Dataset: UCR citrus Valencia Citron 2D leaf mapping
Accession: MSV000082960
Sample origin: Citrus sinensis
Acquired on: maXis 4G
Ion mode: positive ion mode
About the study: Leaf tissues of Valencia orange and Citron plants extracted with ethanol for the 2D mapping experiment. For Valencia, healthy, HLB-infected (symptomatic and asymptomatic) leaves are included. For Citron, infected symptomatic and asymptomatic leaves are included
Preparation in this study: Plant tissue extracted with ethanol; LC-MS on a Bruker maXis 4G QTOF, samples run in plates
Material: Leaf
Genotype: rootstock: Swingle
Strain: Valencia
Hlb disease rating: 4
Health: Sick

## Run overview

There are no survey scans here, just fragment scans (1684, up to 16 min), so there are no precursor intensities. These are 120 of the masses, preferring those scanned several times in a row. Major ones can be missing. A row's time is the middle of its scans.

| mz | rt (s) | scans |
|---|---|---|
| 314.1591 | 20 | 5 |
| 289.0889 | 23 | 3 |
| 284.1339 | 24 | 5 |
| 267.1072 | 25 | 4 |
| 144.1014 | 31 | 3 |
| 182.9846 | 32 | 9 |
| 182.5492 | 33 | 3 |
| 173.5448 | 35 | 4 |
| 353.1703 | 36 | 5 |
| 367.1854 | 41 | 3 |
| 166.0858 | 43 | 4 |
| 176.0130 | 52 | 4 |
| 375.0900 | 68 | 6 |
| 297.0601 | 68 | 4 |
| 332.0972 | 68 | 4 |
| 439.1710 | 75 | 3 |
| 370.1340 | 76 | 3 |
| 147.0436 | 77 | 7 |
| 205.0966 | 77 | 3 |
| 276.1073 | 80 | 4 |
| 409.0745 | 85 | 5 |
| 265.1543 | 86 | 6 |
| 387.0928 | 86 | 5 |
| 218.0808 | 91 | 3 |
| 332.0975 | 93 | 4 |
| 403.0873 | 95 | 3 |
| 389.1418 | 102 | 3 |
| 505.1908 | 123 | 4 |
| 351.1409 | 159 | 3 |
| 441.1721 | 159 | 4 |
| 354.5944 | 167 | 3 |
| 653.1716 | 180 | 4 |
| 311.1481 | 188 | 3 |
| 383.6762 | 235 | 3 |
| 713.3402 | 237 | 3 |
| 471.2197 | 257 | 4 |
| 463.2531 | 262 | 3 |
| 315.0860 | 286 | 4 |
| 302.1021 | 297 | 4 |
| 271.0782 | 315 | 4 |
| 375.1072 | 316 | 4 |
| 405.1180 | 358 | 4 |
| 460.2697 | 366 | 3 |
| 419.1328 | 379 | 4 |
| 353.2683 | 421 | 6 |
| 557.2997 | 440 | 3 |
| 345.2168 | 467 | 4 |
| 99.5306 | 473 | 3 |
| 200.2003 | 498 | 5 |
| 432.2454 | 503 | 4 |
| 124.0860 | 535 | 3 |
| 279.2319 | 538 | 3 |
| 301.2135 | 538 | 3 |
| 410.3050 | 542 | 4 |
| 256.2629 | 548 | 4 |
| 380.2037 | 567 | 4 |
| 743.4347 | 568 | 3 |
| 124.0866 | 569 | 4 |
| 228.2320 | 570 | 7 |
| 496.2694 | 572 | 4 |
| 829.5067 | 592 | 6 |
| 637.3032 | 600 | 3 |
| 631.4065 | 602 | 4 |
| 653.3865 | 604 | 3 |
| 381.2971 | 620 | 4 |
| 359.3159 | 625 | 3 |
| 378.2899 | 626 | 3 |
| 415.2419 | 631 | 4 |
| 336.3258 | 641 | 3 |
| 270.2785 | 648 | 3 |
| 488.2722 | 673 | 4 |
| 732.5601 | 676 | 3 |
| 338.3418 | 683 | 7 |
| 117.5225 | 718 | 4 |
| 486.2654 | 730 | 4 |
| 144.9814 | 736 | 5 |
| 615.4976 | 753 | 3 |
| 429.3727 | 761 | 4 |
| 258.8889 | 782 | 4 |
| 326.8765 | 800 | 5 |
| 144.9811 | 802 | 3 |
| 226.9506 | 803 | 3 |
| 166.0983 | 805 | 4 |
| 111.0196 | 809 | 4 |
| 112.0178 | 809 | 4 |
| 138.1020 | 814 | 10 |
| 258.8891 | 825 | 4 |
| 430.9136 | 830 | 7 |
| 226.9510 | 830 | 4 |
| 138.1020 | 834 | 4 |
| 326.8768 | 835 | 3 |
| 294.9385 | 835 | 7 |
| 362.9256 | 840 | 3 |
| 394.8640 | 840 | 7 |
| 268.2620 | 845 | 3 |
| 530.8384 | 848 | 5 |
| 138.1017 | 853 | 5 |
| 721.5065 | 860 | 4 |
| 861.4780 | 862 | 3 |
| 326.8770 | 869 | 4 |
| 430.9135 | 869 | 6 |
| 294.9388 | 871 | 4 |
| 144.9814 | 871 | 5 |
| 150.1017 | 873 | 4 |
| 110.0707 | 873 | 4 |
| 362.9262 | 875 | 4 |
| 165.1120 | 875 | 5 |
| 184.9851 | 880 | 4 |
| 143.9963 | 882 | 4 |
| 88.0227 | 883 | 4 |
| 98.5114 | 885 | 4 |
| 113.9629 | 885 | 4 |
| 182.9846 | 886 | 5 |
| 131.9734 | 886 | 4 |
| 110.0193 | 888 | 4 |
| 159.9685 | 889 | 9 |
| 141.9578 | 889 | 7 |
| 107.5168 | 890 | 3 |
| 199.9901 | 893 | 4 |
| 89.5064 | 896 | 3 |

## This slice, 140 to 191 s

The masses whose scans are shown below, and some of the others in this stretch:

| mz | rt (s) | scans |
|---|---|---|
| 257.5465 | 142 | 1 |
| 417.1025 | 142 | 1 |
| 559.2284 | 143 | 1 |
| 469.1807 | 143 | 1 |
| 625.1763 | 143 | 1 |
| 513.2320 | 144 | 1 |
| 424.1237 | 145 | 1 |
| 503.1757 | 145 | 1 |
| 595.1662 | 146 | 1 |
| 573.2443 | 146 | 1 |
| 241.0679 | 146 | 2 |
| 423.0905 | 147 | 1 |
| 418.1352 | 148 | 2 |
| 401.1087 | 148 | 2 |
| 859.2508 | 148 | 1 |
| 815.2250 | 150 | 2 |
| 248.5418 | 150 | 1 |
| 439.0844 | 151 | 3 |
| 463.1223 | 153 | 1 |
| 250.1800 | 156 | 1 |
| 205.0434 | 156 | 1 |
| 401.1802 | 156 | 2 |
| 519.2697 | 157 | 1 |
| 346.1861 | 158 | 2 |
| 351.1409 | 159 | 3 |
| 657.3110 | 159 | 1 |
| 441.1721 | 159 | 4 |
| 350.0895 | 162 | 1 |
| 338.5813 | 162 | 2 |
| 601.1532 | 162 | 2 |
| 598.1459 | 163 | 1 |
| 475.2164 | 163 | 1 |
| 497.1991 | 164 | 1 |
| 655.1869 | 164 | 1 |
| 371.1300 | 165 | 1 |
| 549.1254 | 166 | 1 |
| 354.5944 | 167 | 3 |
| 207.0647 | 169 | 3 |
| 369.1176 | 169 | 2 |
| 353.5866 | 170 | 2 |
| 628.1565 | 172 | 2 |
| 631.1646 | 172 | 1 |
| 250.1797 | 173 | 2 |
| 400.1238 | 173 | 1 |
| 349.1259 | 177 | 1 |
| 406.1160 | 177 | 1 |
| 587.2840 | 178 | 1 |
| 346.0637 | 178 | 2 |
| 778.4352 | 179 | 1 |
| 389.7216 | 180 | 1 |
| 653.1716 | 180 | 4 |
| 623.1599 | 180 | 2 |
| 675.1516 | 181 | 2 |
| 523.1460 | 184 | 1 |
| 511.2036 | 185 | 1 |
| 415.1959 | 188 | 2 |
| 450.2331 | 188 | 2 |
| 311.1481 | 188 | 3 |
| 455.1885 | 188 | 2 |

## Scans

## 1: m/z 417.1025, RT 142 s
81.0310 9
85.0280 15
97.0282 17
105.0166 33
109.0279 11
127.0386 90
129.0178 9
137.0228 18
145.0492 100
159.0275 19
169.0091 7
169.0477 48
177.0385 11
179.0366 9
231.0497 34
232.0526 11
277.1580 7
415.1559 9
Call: Likely formula C17H20O12 ([M+H]+, ion C17H21O12+). Estimated probability 0.96.
Annotated peaks: 85.0280: C4H5O2+; 97.0282: C5H5O2+; 109.0279: C6H5O2+; 127.0386: C6H7O3+; 129.0178: C5H5O4+; 137.0228: C7H5O3+; 145.0492: C6H9O4+; 159.0275: C6H7O5+; 177.0385: C6H9O6+; 231.0497: C9H11O7+

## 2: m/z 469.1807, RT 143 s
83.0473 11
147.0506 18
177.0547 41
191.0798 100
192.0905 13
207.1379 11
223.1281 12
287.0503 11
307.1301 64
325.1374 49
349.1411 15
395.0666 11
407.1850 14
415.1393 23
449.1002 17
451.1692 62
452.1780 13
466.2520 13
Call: Losses from the precursor: H2O to 451.1692, C6H10O5 to 307.1301. Formula candidates: C17H35NaO11P+ 0.15. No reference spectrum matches.

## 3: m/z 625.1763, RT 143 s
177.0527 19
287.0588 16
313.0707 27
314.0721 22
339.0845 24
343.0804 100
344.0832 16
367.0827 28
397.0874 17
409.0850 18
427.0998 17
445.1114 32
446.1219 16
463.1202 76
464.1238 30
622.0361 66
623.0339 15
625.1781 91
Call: The ion is C28H33O16+. Estimated probability 1.00. Class: Flavonoids.
Annotated peaks: 287.0588: C8H15O11+; 313.0707: C17H13O6+; 339.0845: C19H15O6+; 343.0804: C18H15O7+; 367.0827: C20H15O7+; 409.0850: C11H21O16+; 427.0998: C22H19O9+; 445.1114: C22H21O10+; 463.1202: C22H23O11+; 625.1781: C28H33O16+ precursor

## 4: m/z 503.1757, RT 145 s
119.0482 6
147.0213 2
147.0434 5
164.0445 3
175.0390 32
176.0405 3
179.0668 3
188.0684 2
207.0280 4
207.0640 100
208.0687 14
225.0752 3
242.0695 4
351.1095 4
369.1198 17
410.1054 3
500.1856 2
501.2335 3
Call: Likely formula C22H30O13 ([M+H]+, ion C22H31O13+). Estimated probability 0.94. Class: Fatty Acyls.
Annotated peaks: 119.0482: C8H7O+; 147.0434: C9H7O2+; 175.0390: C10H7O3+; 207.0640: C11H11O4+; 351.1095: C17H19O8+; 369.1198: C17H21O9+

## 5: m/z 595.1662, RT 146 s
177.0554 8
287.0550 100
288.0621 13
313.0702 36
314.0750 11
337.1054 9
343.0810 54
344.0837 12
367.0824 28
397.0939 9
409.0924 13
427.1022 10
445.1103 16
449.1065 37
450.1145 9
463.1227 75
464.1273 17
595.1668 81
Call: The ion is C27H31O15+. Estimated probability 1.00. Class: Flavonoids.
Annotated peaks: 177.0554: C10H9O3+; 287.0550: C15H11O6+; 313.0702: C17H13O6+; 337.1054: C20H17O5+; 343.0810: C18H15O7+; 367.0824: C20H15O7+; 427.1022: C22H19O9+; 445.1103: C22H21O10+; 449.1065: C21H21O11+; 463.1227: C22H23O11+; 595.1668: C27H31O15+ precursor

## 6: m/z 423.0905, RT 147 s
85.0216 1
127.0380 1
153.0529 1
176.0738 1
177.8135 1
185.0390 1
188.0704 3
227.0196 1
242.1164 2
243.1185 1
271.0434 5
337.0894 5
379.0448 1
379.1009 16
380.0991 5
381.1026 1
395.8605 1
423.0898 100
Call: Likely formula C17H20O11 ([M+Na]+, ion C17H20NaO11+). Estimated probability 0.91.
Annotated peaks: 127.0380: C6H7O3+; 153.0529: C6H10NaO3+; 227.0196: C9H7O7+; 337.0894: C14H18NaO8+ loss of C3H2O3; 379.1009: C16H20NaO9+ loss of CO2; 423.0898: C17H20NaO11+ precursor

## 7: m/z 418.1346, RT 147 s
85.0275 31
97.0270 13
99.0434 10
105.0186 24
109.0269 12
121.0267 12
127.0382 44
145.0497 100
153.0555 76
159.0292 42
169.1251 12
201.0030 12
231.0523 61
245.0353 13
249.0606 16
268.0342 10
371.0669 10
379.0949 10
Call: Appears at about the same time as scan 6, and the two masses fit one molecule, C17H20O11, as [M+Na]+ there and [M+NH4]+ here. So this ion is probably C17H24NO11+.
Chance of each structure for C17H20O11 [M+NH4]+: COC(=O)c1ccccc1OC1OC(COC(=O)CC(=O)O)C(O)C(O)C1O (in silico) (0.11); not listed (0.89)
Annotated peaks: 85.0275: C4H5O2+; 97.0270: C5H5O2+; 99.0434: C5H7O2+; 105.0186: C3H5O4+; 109.0269: C6H5O2+; 127.0382: C6H7O3+; 145.0497: C6H9O4+; 153.0555: C8H9O3+; 159.0292: C6H7O5+; 201.0030: C7H5O7+; 249.0606: C9H13O8+

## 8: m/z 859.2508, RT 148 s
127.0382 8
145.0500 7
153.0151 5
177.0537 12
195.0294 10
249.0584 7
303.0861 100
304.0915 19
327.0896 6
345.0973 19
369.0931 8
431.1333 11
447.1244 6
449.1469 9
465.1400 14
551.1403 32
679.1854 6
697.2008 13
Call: Likely formula C37H46O23 ([M+H]+, ion C37H47O23+). Estimated probability 0.93. Class: Flavonoids.
Annotated peaks: 127.0382: C6H7O3+; 145.0500: C6H9O4+; 177.0537: C10H9O3+; 195.0294: C9H7O5+; 249.0584: C9H13O8+; 303.0861: C16H15O6+; 327.0896: C11H19O11+; 345.0973: C18H17O7+; 431.1333: C22H23O9+; 465.1400: C22H25O11+; 679.1854: C31H35O17+

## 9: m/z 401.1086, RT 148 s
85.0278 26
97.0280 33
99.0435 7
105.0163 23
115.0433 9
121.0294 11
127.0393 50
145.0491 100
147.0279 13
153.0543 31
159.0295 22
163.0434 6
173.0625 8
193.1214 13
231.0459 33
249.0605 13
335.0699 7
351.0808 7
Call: Elutes with scan 6, and together they fit one molecule, C17H20O11, as [M+Na]+ there and [M+H]+ here. The ion is then C17H21O11+.
Chance of each structure for C17H20O11 [M+H]+: COC(=O)c1ccccc1OC1OC(COC(=O)CC(=O)O)C(O)C(O)C1O (in silico) (0.18); not listed (0.82)
Annotated peaks: 85.0278: C4H5O2+; 97.0280: C5H5O2+; 99.0435: C5H7O2+; 121.0294: C7H5O2+; 127.0393: C6H7O3+; 145.0491: C6H9O4+; 147.0279: C5H7O5+; 153.0543: C8H9O3+; 159.0295: C6H7O5+; 193.1214: C12H17O2+; 249.0605: C9H13O8+

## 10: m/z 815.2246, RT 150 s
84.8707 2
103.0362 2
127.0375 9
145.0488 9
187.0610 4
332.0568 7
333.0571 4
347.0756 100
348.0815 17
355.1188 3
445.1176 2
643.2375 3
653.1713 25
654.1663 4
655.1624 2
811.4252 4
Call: Likely formula C35H42O22 ([M+H]+, ion C35H43O22+). Estimated probability 0.92.
Chance of each structure for C35H42O22 [M+H]+: COc1cc(-c2oc3c(OC)c(O)cc(O)c3c(=O)c2OC2OC(COC(=O)CC(C)(O)CC(=O)OC3OC(CO)C(O)C(O)C3O)C(O)C(O)C2O)ccc1O (0.16); not listed (0.84)
Annotated peaks: 127.0375: C6H7O3+; 145.0488: C6H9O4+; 347.0756: C17H15O8+; 653.1713: C29H33O17+

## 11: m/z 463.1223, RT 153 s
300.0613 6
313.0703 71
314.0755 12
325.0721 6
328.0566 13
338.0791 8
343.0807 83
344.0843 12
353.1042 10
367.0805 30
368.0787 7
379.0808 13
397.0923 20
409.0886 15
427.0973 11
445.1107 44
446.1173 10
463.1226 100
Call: The ion is C22H23O11+. Estimated probability 1.00. Class: Flavonoids.
Annotated peaks: 313.0703: C17H13O6+; 325.0721: C18H13O6+; 343.0807: C18H15O7+; 367.0805: C20H15O7+; 379.0808: C21H15O7+; 397.0923: C21H17O8+; 409.0886: C22H17O8+ loss of 3 H2O; 445.1107: C22H21O10+ loss of H2O; 463.1226: C22H23O11+ precursor

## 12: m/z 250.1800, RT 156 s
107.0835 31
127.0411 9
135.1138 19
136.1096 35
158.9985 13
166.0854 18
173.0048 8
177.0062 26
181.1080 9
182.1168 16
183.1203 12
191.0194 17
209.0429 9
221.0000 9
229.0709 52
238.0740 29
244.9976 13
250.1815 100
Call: Best ion formula, uncertain: C15H24NO2+. Much of the strong signal is not assigned to this ion.

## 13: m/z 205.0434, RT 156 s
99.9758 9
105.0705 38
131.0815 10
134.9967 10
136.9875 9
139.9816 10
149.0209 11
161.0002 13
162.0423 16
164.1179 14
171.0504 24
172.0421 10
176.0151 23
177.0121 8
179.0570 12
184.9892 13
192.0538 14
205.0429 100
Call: Losses from the precursor: C2H4 to 177.0121. By mass alone: 105.0705 C8H9+. Formula: undetermined. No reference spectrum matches.

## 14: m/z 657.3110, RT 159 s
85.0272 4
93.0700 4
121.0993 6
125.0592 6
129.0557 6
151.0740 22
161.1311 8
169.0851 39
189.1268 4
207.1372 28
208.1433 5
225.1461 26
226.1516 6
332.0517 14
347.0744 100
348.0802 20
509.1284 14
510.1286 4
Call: Best ion formula, uncertain: C32H49O14+. Estimated probability 0.62.
Annotated peaks: 85.0272: C4H5O2+; 93.0700: C7H9+; 125.0592: C7H9O2+; 129.0557: C6H9O3+; 151.0740: C9H11O2+; 161.1311: C12H17+; 169.0851: C9H13O3+; 189.1268: C13H17O+; 207.1372: C13H19O2+; 347.0744: C17H15O8+

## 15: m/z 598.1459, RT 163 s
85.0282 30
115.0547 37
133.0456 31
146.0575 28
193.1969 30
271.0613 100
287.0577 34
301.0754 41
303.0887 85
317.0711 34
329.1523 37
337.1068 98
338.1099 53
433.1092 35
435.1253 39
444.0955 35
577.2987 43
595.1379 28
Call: By mass alone: 115.0547 C9H7+, 85.0282 C4H5O2+. Formula: undetermined. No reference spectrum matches.

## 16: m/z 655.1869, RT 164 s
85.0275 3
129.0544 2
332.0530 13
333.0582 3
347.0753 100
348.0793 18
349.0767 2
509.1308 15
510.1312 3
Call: The ion is C29H35O17+. Estimated probability 1.00. Class: Flavonoids.
Annotated peaks: 347.0753: C17H15O8+; 509.1308: C23H25O13+

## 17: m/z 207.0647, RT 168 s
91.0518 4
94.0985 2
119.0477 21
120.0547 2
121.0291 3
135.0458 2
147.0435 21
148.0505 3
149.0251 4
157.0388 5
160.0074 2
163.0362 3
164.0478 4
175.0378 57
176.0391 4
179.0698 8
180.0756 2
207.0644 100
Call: The ion is C11H11O4+. Estimated probability 1.00. Class: Cinnamic acids and derivatives.
Annotated peaks: 119.0477: C8H7O+ loss of C3H4O3; 121.0291: C7H5O2+ loss of C4H6O2; 147.0435: C9H7O2+ loss of C2H4O2; 175.0378: C10H7O3+ loss of CH4O; 179.0698: C10H11O3+ loss of CO; 207.0644: C11H11O4+ precursor

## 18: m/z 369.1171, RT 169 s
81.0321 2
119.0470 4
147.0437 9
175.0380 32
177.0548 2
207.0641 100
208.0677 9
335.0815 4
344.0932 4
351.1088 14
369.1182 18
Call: The ion is C17H21O9+. Estimated probability 1.00. Class: Cinnamic acids and derivatives.
Annotated peaks: 147.0437: C9H7O2+; 175.0380: C10H7O3+; 207.0641: C11H11O4+; 351.1088: C17H19O8+ loss of H2O

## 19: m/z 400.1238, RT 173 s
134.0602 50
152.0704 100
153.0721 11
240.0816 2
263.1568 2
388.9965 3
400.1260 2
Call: Likely formula C17H21NO10 ([M+H]+, ion C17H22NO10+). Estimated probability 0.95.
Chance of each structure for C17H21NO10 [M+H]+: CNc1ccccc1C(=O)OC1OC(COC(=O)CC(=O)O)C(O)C(O)C1O (in silico) (0.14); not listed (0.86)
Annotated peaks: 134.0602: C8H8NO+; 152.0704: C8H10NO2+; 400.1260: C17H22NO10+ precursor

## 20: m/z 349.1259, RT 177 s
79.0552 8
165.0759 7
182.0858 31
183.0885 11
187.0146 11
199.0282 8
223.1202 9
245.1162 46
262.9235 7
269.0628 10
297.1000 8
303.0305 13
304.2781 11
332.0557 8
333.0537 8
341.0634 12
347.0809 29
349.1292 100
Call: By mass alone: 79.0552 C6H7+. Formula: undetermined. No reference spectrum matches.

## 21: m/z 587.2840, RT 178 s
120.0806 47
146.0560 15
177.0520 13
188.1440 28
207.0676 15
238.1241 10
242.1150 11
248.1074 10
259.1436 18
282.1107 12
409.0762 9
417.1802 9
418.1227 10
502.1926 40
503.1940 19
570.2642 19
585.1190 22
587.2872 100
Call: Likely formula C33H38N4O6 ([M+H]+, ion C33H39N4O6+). A better scan would help confirm this. Estimated probability 0.72.
Annotated peaks: 120.0806: C8H10N+; 146.0560: C4H8N3O3+; 177.0520: C5H9N2O5+; 188.1440: C13H18N+; 238.1241: C16H16NO+; 248.1074: C17H14NO+; 259.1436: C15H19N2O2+; 502.1926: C28H28N3O6+ loss of C5H11N; 570.2642: C33H36N3O6+ loss of NH3

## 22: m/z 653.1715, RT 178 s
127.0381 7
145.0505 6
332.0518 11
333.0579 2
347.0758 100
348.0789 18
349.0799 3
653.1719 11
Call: The ion is C29H33O17+. Estimated probability 1.00.
Annotated peaks: 127.0381: C6H7O3+; 145.0505: C6H9O4+; 347.0758: C17H15O8+; 653.1719: C29H33O17+ precursor

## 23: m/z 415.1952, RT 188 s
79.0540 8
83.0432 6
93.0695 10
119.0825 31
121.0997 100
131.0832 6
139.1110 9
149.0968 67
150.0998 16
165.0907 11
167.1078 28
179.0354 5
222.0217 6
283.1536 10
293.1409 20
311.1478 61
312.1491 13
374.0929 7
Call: The ion is C20H31O9+. Estimated probability 0.99.
Annotated peaks: 79.0540: C6H7+; 93.0695: C7H9+; 121.0997: C9H13+; 139.1110: C9H15O+; 149.0968: C10H13O+; 165.0907: C10H13O2+; 167.1078: C10H15O2+; 283.1536: C15H23O5+; 311.1478: C16H23O6+

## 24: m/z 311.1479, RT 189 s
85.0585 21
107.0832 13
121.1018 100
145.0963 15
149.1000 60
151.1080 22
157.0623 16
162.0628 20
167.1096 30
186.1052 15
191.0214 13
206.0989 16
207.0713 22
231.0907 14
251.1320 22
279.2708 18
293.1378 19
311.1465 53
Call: Best ion formula, uncertain: C16H23O6+. Much of the strong signal is not assigned to this ion.

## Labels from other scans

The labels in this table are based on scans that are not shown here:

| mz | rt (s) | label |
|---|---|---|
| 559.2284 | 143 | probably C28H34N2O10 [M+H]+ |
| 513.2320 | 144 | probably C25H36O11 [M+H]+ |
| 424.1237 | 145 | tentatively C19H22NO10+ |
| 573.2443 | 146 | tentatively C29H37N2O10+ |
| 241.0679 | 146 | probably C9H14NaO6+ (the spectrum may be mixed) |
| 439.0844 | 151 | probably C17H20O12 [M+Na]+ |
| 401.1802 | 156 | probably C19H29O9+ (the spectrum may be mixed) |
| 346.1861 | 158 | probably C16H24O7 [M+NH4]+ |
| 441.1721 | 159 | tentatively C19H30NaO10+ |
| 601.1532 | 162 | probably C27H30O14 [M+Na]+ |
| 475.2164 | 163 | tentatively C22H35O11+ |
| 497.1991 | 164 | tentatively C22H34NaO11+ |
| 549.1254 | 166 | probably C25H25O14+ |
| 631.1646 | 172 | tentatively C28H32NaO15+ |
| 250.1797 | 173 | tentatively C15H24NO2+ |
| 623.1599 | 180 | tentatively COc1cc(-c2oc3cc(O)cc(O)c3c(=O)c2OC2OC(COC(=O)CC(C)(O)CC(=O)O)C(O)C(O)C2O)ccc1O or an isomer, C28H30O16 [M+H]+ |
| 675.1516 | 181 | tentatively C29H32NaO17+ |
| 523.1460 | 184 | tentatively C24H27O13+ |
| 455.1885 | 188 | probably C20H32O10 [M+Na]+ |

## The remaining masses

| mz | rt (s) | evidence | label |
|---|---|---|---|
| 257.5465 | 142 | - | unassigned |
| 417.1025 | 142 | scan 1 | probably C17H20O12 [M+H]+ |
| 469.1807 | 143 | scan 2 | unassigned |
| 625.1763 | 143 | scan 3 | C28H33O16+ |
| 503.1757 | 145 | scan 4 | probably C22H30O13 [M+H]+ |
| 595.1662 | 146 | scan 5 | C27H31O15+ |
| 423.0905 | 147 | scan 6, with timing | probably [M+Na]+ of the molecule that gives 401.1087 (C17H20O11) |
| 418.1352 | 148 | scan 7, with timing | probably [M+NH4]+ of the molecule that gives 401.1087 (C17H20O11) |
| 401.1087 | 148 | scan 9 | probably C17H20O11 [M+H]+ |
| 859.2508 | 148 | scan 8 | probably C37H46O23 [M+H]+ |
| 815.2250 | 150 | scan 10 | probably C35H42O22 [M+H]+ |
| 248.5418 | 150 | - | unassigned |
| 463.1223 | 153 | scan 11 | C22H23O11+ |
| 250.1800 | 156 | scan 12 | tentatively C15H24NO2+ (the spectrum may be mixed) |
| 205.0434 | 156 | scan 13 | unassigned |
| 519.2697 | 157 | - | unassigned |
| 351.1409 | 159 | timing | probably [M+Na]+ of the molecule that gives 346.1861 (C16H24O7) |
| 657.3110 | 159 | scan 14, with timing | probably [2M+H]+ of the molecule that gives 346.1861 (C16H24O7) |
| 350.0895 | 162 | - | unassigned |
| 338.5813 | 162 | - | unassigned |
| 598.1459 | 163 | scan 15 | unassigned |
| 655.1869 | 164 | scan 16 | C29H35O17+ |
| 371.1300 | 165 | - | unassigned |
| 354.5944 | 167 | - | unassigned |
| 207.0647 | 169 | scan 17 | C11H11O4+ |
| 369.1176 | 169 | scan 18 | C17H21O9+ |
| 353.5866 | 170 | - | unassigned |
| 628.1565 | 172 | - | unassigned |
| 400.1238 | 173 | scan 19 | probably C17H21NO10 [M+H]+ |
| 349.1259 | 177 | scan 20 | unassigned |
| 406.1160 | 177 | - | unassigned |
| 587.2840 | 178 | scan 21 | probably C33H38N4O6 [M+H]+ |
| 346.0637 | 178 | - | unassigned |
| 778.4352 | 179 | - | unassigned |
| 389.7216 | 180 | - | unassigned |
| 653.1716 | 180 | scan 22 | C29H33O17+ |
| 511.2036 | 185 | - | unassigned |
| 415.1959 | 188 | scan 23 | C20H31O9+ |
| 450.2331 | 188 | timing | probably [M+NH4]+ of the molecule that gives 455.1885 (C20H32O10) |
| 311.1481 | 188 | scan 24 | tentatively C16H23O6+ (the spectrum may be mixed) |

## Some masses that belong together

- At 148 s, 3 masses probably come from one molecule, C17H20O11: 401.1087 [M+H]+, 423.0905 [M+Na]+ and 418.1352 [M+NH4]+.
- At 158 s, 3 masses probably come from one molecule, C16H24O7: 346.1861 [M+NH4]+, 351.1409 [M+Na]+ and 657.3110 [2M+H]+.
- At 188 s, 2 masses probably come from one molecule, C20H32O10: 455.1885 [M+Na]+ and 450.2331 [M+NH4]+.